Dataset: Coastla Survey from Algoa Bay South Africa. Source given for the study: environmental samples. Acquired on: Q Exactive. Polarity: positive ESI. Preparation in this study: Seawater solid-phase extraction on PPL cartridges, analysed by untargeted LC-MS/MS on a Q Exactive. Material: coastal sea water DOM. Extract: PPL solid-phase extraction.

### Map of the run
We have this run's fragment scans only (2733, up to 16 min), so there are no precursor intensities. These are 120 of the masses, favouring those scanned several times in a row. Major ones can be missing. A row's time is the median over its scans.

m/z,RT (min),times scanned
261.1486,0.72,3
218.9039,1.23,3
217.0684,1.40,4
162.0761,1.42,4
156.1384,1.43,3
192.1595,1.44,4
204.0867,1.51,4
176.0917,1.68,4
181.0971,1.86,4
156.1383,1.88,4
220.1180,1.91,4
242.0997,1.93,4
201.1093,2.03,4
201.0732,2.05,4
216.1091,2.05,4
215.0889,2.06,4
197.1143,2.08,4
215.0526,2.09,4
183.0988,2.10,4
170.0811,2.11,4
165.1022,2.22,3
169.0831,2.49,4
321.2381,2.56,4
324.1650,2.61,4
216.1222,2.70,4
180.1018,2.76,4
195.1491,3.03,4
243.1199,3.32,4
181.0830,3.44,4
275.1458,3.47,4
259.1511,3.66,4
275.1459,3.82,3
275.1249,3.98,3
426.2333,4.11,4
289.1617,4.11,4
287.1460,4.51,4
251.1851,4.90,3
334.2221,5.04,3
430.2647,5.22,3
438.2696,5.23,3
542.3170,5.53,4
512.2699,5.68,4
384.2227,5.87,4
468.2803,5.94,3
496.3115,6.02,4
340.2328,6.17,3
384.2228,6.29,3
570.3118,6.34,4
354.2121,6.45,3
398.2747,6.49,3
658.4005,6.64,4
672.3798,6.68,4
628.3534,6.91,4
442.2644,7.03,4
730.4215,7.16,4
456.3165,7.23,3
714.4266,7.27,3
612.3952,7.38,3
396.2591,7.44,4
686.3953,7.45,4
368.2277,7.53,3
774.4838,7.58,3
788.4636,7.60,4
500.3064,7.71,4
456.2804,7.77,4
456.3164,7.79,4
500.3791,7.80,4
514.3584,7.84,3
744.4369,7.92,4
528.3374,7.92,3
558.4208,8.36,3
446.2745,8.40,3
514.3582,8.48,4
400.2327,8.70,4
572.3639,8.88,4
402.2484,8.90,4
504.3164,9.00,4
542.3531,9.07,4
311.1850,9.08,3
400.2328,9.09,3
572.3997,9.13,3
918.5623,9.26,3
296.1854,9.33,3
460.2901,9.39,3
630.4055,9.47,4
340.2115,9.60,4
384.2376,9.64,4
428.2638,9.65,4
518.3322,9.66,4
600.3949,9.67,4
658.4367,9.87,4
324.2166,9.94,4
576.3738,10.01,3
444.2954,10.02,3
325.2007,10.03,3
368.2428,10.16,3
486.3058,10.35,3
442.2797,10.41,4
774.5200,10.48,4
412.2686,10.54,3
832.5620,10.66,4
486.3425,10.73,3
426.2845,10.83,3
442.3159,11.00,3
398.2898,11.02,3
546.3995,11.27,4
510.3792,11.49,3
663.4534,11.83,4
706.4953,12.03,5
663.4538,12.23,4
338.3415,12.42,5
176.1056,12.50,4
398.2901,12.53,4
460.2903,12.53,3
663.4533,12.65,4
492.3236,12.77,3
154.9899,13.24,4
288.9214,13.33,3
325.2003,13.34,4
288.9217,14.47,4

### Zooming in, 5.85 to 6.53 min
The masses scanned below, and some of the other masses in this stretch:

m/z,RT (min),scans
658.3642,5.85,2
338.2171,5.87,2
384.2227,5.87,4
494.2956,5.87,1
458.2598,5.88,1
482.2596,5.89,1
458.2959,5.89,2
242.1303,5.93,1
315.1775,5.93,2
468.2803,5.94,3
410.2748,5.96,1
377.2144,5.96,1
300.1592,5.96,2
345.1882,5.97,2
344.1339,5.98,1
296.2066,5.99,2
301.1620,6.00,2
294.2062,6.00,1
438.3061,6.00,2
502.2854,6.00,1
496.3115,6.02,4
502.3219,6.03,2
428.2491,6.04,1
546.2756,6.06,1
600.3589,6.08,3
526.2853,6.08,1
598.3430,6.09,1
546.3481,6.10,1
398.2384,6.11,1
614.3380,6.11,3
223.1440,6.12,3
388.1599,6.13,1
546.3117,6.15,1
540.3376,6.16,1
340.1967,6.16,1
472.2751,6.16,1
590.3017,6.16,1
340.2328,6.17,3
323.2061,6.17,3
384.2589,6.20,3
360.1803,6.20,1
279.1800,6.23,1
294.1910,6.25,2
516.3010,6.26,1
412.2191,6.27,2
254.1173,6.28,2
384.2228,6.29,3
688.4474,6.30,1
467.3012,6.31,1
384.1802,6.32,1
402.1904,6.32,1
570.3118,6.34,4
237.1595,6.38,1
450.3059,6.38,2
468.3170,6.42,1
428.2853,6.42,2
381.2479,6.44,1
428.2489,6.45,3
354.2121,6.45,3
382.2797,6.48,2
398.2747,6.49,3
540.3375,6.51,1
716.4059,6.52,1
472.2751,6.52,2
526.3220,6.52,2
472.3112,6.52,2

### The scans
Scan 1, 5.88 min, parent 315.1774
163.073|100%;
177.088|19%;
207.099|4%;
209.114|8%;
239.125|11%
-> Formula candidates: C14H28NaO6+ 0.12. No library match.

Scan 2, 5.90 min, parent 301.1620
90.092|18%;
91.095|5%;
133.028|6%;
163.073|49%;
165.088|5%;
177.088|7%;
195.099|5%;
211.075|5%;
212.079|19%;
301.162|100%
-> Ion C11H21N6O4+, likely [M+H]+ of C11H20N6O4; structure open. This scan alone may not settle the call. (p = 0.79).
Fragment ions:
301.162 = precursor
212.079 = C7H10N5O3+ (loss of C4H11NO)
195.099 = C7H11N6O+ (loss of C4H10O3)
165.088 = C6H9N6+ (loss of C5H12O4)
163.073 = C6H7N6+
90.092 = C4H12NO+
Candidates, with the chance of each:
COCNc1nc(N(CO)COC)nc(N(CO)COC)n1 as [M+H-H2O]+ 0.13
COCNc1nc(NC(C)=O)nc(N(COC)COC)n1 as [M+H]+ 0.05
COCN(CO)c1nc(NCO)nc(N(COC)COC)n1 as [M+H-H2O]+ 0.05
COCNc1nc(N(C)COC)nc(N(C=O)COC)n1 as [M+H]+ 0.03
something else 0.74

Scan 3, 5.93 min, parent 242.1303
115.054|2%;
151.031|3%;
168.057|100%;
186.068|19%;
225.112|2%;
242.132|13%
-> [M+H]+ of C13H20ClNO: threo-Dihydrobupropion, CC(NC(C)(C)C)C(O)c1cccc(Cl)c1. (p = 0.93). Class: Benzene and substituted derivatives.
Fragment ions:
242.132 = precursor
186.068 = C9H13ClNO+ (loss of C4H8)
168.057 = C9H11ClN+ (loss of C4H10O)
Candidates for C13H20ClNO [M+H]+, with the chance of each:
threo-Dihydrobupropion, CC(NC(C)(C)C)C(O)c1cccc(Cl)c1 0.93
something else 0.07

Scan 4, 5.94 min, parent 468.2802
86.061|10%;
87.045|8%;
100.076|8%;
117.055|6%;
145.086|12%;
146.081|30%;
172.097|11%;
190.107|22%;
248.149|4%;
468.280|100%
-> The ion is best explained as C21H42NO10+.
Fragment ions:
468.280 = precursor
248.149 = C11H22NO5+
190.107 = C8H16NO4+
172.097 = C8H14NO3+
145.086 = C7H13O3+
117.055 = C5H9O3+
87.045 = C4H7O2+

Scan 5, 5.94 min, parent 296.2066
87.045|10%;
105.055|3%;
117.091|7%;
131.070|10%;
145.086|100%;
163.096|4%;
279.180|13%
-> Ion C13H30NO6+, likely [M+NH4]+ of C13H26O6; structure open. (p = 0.98).
Fragment ions:
279.180 = C13H27O6+ (loss of NH3)
145.086 = C7H13O3+
131.070 = C6H11O3+
117.091 = C6H13O2+ (loss of C7H17NO4)
87.045 = C4H7O2+

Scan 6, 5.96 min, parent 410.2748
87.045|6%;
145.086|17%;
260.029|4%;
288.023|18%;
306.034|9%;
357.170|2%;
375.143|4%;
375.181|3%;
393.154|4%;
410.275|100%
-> Ion formula probably C19H40NO8+. Another ion of the same compound would help confirm this.

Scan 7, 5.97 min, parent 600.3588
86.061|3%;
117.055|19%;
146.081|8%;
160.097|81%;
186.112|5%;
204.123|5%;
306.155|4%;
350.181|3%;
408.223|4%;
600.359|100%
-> Formula candidates: C27H54NO13+ 0.79. Under C27H54NO13+: assigned ions: 408.223 C18H34NO9+, 350.181 C15H28NO8+, 306.155 C13H24NO7+, 204.123 C9H18NO4+, 186.112 C9H16NO3+, 160.097 C7H14NO3+, 146.081 C6H12NO3+, 117.055 C5H9O3+. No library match.

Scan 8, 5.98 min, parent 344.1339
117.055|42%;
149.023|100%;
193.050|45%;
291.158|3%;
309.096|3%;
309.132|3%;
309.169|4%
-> Ion C15H22NO8+, likely [M+NH4]+ of C15H18O8; structure open. (p = 1.00). Class: Benzene and substituted derivatives.
Fragment ions:
193.050 = C10H9O4+ (loss of C5H13NO4)
149.023 = C8H5O3+ (loss of C7H17NO5)
117.055 = C5H9O3+

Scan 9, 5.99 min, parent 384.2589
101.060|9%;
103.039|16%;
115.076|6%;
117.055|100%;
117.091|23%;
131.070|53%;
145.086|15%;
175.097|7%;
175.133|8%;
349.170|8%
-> Ion C17H38NO8+, likely [M+NH4]+ of C17H34O8; structure open. (p = 0.96). Class: Carboxylic acids and derivatives.
Fragment ions:
175.133 = C9H19O3+
175.097 = C8H15O4+
145.086 = C7H13O3+
131.070 = C6H11O3+
117.091 = C6H13O2+
117.055 = C5H9O3+
115.076 = C6H11O2+
103.039 = C4H7O3+
101.060 = C5H9O2+

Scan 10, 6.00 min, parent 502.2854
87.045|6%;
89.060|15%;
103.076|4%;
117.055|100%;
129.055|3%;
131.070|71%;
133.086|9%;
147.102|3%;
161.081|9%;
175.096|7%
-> Tentatively COC(=O)CCOCCOCCOCCOCCOCCOCCOCCOCC(=O)OC or a related isomer (C21H40O12, [M+NH4]+). (p = 0.51). Class: Carboxylic acids and derivatives.
Fragment ions:
175.096 = C8H15O4+
161.081 = C7H13O4+
133.086 = C6H13O3+
131.070 = C6H11O3+
117.055 = C5H9O3+
89.060 = C4H9O2+
87.045 = C4H7O2+
Candidates for C21H40O12 [M+NH4]+, with the chance of each:
COC(=O)CCOCCOCCOCCOCCOCCOCCOCCOCC(=O)OC 0.41
CC(=O)OCCOCCOCCOCCOCCOCCOCCOCCOCCC(=O)O 0.09
COC(=O)COCCOCCOCCOCCOCCOCCOCCOCCOC(C)=O 0.06
something else 0.44

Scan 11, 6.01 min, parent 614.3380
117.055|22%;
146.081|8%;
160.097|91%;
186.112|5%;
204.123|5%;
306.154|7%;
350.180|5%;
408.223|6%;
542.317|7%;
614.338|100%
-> Ion formula probably C27H52NO14+. (p = 0.64).
Fragment ions:
614.338 = precursor
542.317 = C24H48NO12+ (loss of C3H4O2)
408.223 = C18H34NO9+
350.180 = C15H28NO8+
306.154 = C13H24NO7+
204.123 = C9H18NO4+
186.112 = C9H16NO3+
160.097 = C7H14NO3+
146.081 = C6H12NO3+
117.055 = C5H9O3+

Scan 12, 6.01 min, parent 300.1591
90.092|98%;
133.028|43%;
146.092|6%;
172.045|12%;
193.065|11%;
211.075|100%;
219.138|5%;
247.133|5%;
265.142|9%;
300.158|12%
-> Ion C18H22NO3+, likely [M+H]+ of C18H21NO3; structure open. (p = 0.98). Class: Benzene and substituted derivatives.
Fragment ions:
300.158 = precursor
247.133 = C15H19O3+ (loss of C3H3N)
219.138 = C14H19O2+ (loss of C4H3NO)
211.075 = C14H11O2+ (loss of C4H11NO)
133.028 = C8H5O2+ (loss of C10H17NO)
90.092 = C4H12NO+
Candidates for C18H21NO3 [M+H]+, with the chance of each:
2-[2-(dimethylamino)ethoxy]-2,2-diphenylacetic acid, CN(C)CCOC(C(=O)O)(c1ccccc1)c1ccccc1 (in silico) 0.07
2-[2-(dimethylamino)ethoxy-phenylmethyl]benzoic acid, CN(C)CCOC(c1ccccc1)c1ccccc1C(=O)O 0.06
something else 0.87

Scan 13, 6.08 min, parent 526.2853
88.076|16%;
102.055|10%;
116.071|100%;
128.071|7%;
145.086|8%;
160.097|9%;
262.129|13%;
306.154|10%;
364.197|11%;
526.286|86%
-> Formula candidates: C23H44NO12+ 0.58. Under C23H44NO12+: fragments: 364.197 C16H30NO8+, 306.154 C13H24NO7+, 262.129 C11H20NO6+, 160.097 C7H14NO3+, 145.086 C7H13O3+. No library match.

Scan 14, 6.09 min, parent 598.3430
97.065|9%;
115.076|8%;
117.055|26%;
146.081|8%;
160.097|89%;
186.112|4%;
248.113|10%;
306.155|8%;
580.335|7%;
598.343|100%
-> Ion formula probably C27H52NO13+. Another ion of the same compound would help confirm this. (p = 0.75).
Fragment ions:
598.343 = precursor
306.155 = C13H24NO7+
248.113 = C10H18NO6+
186.112 = C9H16NO3+
160.097 = C7H14NO3+
146.081 = C6H12NO3+
117.055 = C5H9O3+
115.076 = C6H11O2+
97.065 = C6H9O+

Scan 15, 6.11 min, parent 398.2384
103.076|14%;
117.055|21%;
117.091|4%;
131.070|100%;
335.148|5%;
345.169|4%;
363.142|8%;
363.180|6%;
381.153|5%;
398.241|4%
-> Ion formula probably C17H36NO9+. (p = 0.65).
Fragment ions:
398.241 = precursor
131.070 = C6H11O3+
117.055 = C5H9O3+
103.076 = C5H11O2+

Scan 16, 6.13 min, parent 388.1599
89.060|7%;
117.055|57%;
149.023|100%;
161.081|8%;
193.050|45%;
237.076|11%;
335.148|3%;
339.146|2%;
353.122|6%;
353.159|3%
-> Ion C17H26NO9+, likely [M+NH4]+ of C17H22O9; structure open. (p = 0.89). Class: Benzene and substituted derivatives.
Fragment ions:
353.122 = C17H21O8+ (loss of H2O + NH3)
237.076 = C12H13O5+ (loss of C5H13NO4)
193.050 = C10H9O4+ (loss of C7H17NO5)
161.081 = C7H13O4+
149.023 = C8H5O3+
117.055 = C5H9O3+
89.060 = C4H9O2+

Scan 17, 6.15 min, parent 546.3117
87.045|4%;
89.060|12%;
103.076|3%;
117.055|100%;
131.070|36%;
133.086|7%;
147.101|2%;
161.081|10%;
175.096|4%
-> Ion C23H48NO13+, likely [M+NH4]+ of C23H44O13; structure open. (p = 0.95). Class: Carboxylic acids and derivatives.
Fragment ions:
161.081 = C7H13O4+
133.086 = C6H13O3+
131.070 = C6H11O3+
117.055 = C5H9O3+
89.060 = C4H9O2+
Candidates for C23H44O13 [M+NH4]+, with the chance of each:
COC(=O)CCOCCOCCOCCOCCOCCOCCOCCOCCOCCC(=O)O 0.18
COC(=O)CCOCCOCCOCCOCCOCCOCCOCCOCCOCC(=O)OC 0.06
something else 0.76

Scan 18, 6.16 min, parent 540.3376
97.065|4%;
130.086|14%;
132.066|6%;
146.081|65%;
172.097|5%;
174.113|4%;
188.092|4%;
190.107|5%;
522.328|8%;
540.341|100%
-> Ion formula probably C25H50NO11+. (p = 0.67).
Fragment ions:
540.341 = precursor
522.328 = C25H48NO10+ (loss of H2O)
190.107 = C8H16NO4+
188.092 = C8H14NO4+
174.113 = C8H16NO3+
172.097 = C8H14NO3+
146.081 = C6H12NO3+
132.066 = C5H10NO3+
130.086 = C6H12NO2+
97.065 = C6H9O+

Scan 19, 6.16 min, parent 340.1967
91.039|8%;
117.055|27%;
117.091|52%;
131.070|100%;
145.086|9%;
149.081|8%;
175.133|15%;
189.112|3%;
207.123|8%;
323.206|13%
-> Ion C14H30NO8+, likely [M+NH4]+ of C14H26O8; structure open. This scan alone may not settle the call. (p = 0.84).
Fragment ions:
207.123 = C9H19O5+ (loss of C5H11NO3)
175.133 = C9H19O3+ (loss of C5H11NO5)
149.081 = C6H13O4+ (loss of C8H17NO4)
145.086 = C7H13O3+ (loss of C7H17NO5)
131.070 = C6H11O3+
117.091 = C6H13O2+
117.055 = C5H9O3+
91.039 = C3H7O3+

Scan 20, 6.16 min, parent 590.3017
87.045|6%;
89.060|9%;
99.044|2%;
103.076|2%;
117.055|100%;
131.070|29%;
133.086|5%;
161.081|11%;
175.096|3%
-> Formula candidates: C24H48NO15+ 0.75. Top candidate: [M+NH4]+ of C24H44O15. Under C24H48NO15+: fragments: 161.081 C7H13O4+, 133.086 C6H13O3+, 131.070 C6H11O3+, 117.055 C5H9O3+, 89.060 C4H9O2+, 87.045 C4H7O2+. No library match.

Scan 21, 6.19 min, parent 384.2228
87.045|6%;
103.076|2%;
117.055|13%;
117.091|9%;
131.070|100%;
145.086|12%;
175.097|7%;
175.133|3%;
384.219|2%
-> Ion C16H34NO9+, likely [M+NH4]+ of C16H30O9; structure open. (p = 0.74).
Fragment ions:
384.219 = precursor
175.097 = C8H15O4+
145.086 = C7H13O3+
131.070 = C6H11O3+
117.091 = C6H13O2+
117.055 = C5H9O3+
87.045 = C4H7O2+
Candidates for C16H30O9 [M+NH4]+, with the chance of each:
CCOC(=O)COCCOCCOCCOCCOCC(=O)OCC 0.09
COC(=O)CCOCCOCCOCCOCCOCCC(=O)OC 0.04
something else 0.87

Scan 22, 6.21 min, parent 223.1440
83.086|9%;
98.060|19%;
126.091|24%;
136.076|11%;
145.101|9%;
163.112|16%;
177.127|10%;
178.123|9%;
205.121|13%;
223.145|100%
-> Ion formula C12H19N2O2+; adduct and structure open. This scan alone may not settle the call. (p = 0.96).
Fragment ions:
223.145 = precursor
178.123 = C11H16NO+ (loss of CH3NO)
163.112 = C11H15O+ (loss of CH4N2O)
145.101 = C11H13+ (loss of CH6N2O2)
136.076 = C8H10NO+ (loss of C4H9NO)
126.091 = C7H12NO+ (loss of C5H7NO)
98.060 = C5H8NO+ (loss of C7H11NO)
83.086 = C6H11+ (loss of C6H8N2O2)

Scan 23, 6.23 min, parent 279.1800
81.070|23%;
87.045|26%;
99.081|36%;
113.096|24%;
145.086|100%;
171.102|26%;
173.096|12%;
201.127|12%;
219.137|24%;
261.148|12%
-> Ion C13H27O6+, likely [M+H]+ of C13H26O6; structure open. (p = 0.84).
Fragment ions:
145.086 = C7H13O3+ (loss of C6H14O3)
113.096 = C7H13O+ (loss of C6H14O5)
99.081 = C6H11O+ (loss of C7H16O5)
87.045 = C4H7O2+ (loss of C9H20O4)
81.070 = C6H9+

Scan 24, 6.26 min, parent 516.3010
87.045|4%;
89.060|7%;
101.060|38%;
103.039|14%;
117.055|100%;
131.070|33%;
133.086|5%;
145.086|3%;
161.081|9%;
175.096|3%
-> Ion C22H46NO12+, likely [M+NH4]+ of C22H42O12; structure open. (p = 0.81). Class: Carboxylic acids and derivatives.
Fragment ions:
161.081 = C7H13O4+
133.086 = C6H13O3+
131.070 = C6H11O3+
117.055 = C5H9O3+
103.039 = C4H7O3+
101.060 = C5H9O2+
89.060 = C4H9O2+
87.045 = C4H7O2+

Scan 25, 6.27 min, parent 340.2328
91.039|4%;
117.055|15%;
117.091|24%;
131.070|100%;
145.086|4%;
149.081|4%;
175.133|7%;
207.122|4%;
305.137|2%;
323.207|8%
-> Ion C15H34NO7+, likely [M+NH4]+ of C15H30O7; structure open. (p = 0.98).
Fragment ions:
323.207 = C15H31O7+ (loss of NH3)
175.133 = C9H19O3+ (loss of C6H15NO4)
149.081 = C6H13O4+ (loss of C9H21NO3)
131.070 = C6H11O3+
117.091 = C6H13O2+
117.055 = C5H9O3+

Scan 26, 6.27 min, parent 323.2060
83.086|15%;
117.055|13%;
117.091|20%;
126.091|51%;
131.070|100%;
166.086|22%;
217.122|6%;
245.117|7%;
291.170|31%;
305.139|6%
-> Elutes with scan 25, and together they fit one molecule, C15H30O7, as [M+NH4]+ there and [M+H]+ here. That would make the ion C15H31O7+.
Fragment ions:
131.070 = C6H11O3+ (loss of C9H20O4)
117.091 = C6H13O2+
117.055 = C5H9O3+
83.086 = C6H11+

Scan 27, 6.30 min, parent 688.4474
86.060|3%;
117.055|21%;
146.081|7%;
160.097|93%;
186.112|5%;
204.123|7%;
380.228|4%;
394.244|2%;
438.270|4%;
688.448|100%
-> Formula candidates: C32H66NO14+ 0.85. Under C32H66NO14+: fragment formulas: 438.270 C20H40NO9+, 380.228 C17H34NO8+, 204.123 C9H18NO4+, 186.112 C9H16NO3+, 160.097 C7H14NO3+, 146.081 C6H12NO3+, 117.055 C5H9O3+. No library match.

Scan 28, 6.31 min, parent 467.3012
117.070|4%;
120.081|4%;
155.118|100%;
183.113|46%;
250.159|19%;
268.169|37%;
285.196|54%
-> [M+H]+ of C27H38N4O3; best candidate, uncertain: CC(C)C(C(=O)NC(Cc1ccccc1)CC(O)C(N)Cc1ccccc1)N1CCCNC1=O. (p = 0.56). Class: Carboxylic acids and derivatives.
Fragment ions:
285.196 = C18H25N2O+ (loss of C9H14N2O2)
268.169 = C18H22NO+ (loss of C9H17N3O2)
250.159 = C18H20N+
183.113 = C9H15N2O2+
155.118 = C8H15N2O+
Candidates for C27H38N4O3 [M+H]+, with the chance of each:
CC(C)C(C(=O)NC(Cc1ccccc1)CC(O)C(N)Cc1ccccc1)N1CCCNC1=O 0.56
something else 0.44

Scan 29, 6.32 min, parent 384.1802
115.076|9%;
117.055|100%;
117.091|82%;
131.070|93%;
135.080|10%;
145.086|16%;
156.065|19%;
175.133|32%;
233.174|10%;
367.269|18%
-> Ion formula C22H26NO5+; adduct and structure open. Another ion of the same compound would help confirm this. (p = 0.93).
Fragment ions:
175.133 = C9H19O3+
156.065 = C7H10NO3+
145.086 = C7H13O3+
135.080 = C9H11O+
131.070 = C6H11O3+
117.091 = C6H13O2+
117.055 = C5H9O3+
115.076 = C6H11O2+

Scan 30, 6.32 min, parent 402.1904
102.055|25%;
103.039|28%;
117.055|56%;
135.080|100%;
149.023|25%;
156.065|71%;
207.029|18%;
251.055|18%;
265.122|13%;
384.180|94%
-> Ion C22H28NO6+, likely [M+H]+ of C22H27NO6; structure open. (p = 0.98).
Fragment ions:
384.180 = C22H26NO5+ (loss of H2O)
265.122 = C18H17O2+ (loss of C4H11NO4)
251.055 = C12H11O6+ (loss of C10H17N)
207.029 = C10H7O5+ (loss of C12H21NO)
156.065 = C7H10NO3+
149.023 = C8H5O3+
135.080 = C9H11O+
117.055 = C5H9O3+
103.039 = C4H7O3+
102.055 = C4H8NO2+

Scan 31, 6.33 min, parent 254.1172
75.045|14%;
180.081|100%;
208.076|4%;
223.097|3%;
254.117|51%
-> Ion formula C16H16NO2+; adduct and structure open. (p = 0.99).
Fragment ions:
254.117 = precursor
208.076 = C14H10NO+ (loss of C2H6O)
180.081 = C13H10N+ (loss of C3H6O2)
75.045 = C3H7O2+ (loss of C13H9N)

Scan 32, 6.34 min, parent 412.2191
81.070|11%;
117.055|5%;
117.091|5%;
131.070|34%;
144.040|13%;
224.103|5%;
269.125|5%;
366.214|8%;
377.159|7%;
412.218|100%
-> Losses from the precursor: CH2O2 to 366.214. Fragments with one fitting formula: 131.070 C6H11O3+, 117.091 C6H13O2+, 117.055 C5H9O3+. No formula scored well. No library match.

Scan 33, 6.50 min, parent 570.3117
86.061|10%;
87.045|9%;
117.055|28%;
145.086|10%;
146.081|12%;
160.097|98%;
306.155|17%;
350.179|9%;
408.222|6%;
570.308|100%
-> Formula candidates: C25H48NO13+ 0.89. Under C25H48NO13+: assigned ions: 408.222 C18H34NO9+, 306.155 C13H24NO7+, 160.097 C7H14NO3+, 146.081 C6H12NO3+, 145.086 C7H13O3+, 117.055 C5H9O3+, 87.045 C4H7O2+, 86.061 C4H8NO+. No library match.

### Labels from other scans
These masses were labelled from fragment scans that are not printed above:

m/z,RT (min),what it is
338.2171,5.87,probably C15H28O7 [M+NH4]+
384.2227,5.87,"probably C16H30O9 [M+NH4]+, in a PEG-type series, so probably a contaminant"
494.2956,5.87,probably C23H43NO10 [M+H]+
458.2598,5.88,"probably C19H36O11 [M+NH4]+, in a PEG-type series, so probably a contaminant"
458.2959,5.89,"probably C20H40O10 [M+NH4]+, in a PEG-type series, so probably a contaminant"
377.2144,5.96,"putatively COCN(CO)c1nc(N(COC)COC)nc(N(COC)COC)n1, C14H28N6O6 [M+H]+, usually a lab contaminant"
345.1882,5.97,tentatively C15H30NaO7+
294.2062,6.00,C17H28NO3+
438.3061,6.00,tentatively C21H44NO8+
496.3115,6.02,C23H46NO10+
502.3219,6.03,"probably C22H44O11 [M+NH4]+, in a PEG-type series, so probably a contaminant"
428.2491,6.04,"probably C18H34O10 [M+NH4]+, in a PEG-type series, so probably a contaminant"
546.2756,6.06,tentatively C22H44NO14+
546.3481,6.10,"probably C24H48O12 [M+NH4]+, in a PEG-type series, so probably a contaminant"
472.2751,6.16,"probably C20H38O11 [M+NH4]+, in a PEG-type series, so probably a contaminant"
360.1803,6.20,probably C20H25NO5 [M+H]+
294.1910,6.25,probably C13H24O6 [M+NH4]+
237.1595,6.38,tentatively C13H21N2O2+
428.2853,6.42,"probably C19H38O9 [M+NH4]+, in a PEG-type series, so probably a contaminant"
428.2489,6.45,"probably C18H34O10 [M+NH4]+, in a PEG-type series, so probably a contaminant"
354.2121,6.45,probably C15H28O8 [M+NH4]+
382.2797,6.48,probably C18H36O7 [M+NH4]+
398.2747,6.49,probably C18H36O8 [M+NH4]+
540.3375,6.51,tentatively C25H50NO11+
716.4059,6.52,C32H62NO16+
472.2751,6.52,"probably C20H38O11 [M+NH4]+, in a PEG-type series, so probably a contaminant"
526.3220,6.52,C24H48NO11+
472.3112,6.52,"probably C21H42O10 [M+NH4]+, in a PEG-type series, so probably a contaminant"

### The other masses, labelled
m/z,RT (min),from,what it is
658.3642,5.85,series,"probably an ethoxylated polymer, one of a series 44.026 Da apart in neutral mass"
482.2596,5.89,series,"probably an ethoxylated polymer, one of a series 44.026 Da apart in neutral mass"
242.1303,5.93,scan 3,"threo-Dihydrobupropion, C13H20ClNO [M+H]+"
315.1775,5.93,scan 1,unknown
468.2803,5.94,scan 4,C21H42NO10+
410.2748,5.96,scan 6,tentatively C19H40NO8+
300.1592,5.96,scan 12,probably C18H21NO3 [M+H]+
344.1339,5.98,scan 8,probably C15H18O8 [M+NH4]+
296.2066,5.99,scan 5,"probably C13H26O6 [M+NH4]+, in a PEG-type series, so probably a contaminant"
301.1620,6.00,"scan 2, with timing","probably C11H20N6O4 [M+H]+, though it may just be [M+Na]+ of the molecule that gives 296.2066 (C13H26O6)"
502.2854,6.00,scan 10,"tentatively COC(=O)CCOCCOCCOCCOCCOCCOCCOCCOCC(=O)OC or an isomer, C21H40O12 [M+NH4]+, usually a lab contaminant"
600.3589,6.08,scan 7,unknown
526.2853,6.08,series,"probably an ethoxylated polymer, one of a series 44.026 Da apart in neutral mass"
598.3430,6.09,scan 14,tentatively C27H52NO13+
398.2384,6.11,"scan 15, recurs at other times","tentatively C17H36NO9+ (perhaps background, or a peak's tail)"
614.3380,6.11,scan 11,"tentatively C27H52NO14+, in a PEG-type series, so probably a contaminant"
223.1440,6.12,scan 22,probably C12H19N2O2+
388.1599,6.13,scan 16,probably C17H22O9 [M+NH4]+
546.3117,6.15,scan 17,"probably C23H44O13 [M+NH4]+, in a PEG-type series, so probably a contaminant"
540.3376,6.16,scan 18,tentatively C25H50NO11+
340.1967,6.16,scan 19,"probably C14H26O8 [M+NH4]+, in a PEG-type series, so probably a contaminant"
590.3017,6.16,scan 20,unknown
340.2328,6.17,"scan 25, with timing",probably [M+NH4]+ of the molecule that gives 323.2061 (C15H30O7)
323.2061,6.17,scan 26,probably C15H30O7 [M+H]+
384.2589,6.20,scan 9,"probably C17H34O8 [M+NH4]+, in a PEG-type series, so probably a contaminant"
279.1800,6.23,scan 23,probably C13H26O6 [M+H]+
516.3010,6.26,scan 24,"probably C22H42O12 [M+NH4]+, in a PEG-type series, so probably a contaminant"
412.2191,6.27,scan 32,unknown
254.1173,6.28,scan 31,C16H16NO2+
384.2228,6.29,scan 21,"probably C16H30O9 [M+NH4]+, in a PEG-type series, so probably a contaminant"
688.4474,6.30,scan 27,unknown
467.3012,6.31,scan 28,"tentatively CC(C)C(C(=O)NC(Cc1ccccc1)CC(O)C(N)Cc1ccccc1)N1CCCNC1=O, C27H38N4O3 [M+H]+"
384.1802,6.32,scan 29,probably C22H26NO5+
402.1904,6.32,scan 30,probably C22H27NO6 [M+H]+
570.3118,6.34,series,"probably an ethoxylated polymer, one of a series 44.026 Da apart in neutral mass"
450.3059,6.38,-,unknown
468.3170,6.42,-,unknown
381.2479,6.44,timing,probably [M+H]+ of the molecule that gives 398.2747 (C18H36O8)

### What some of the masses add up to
- At 6.17 min, 2 masses probably come from one molecule, C15H30O7: 323.2061 [M+H]+ and 340.2328 [M+NH4]+.
- At 6.49 min, 2 masses probably come from one molecule, C18H36O8: 398.2747 [M+NH4]+ and 381.2479 [M+H]+.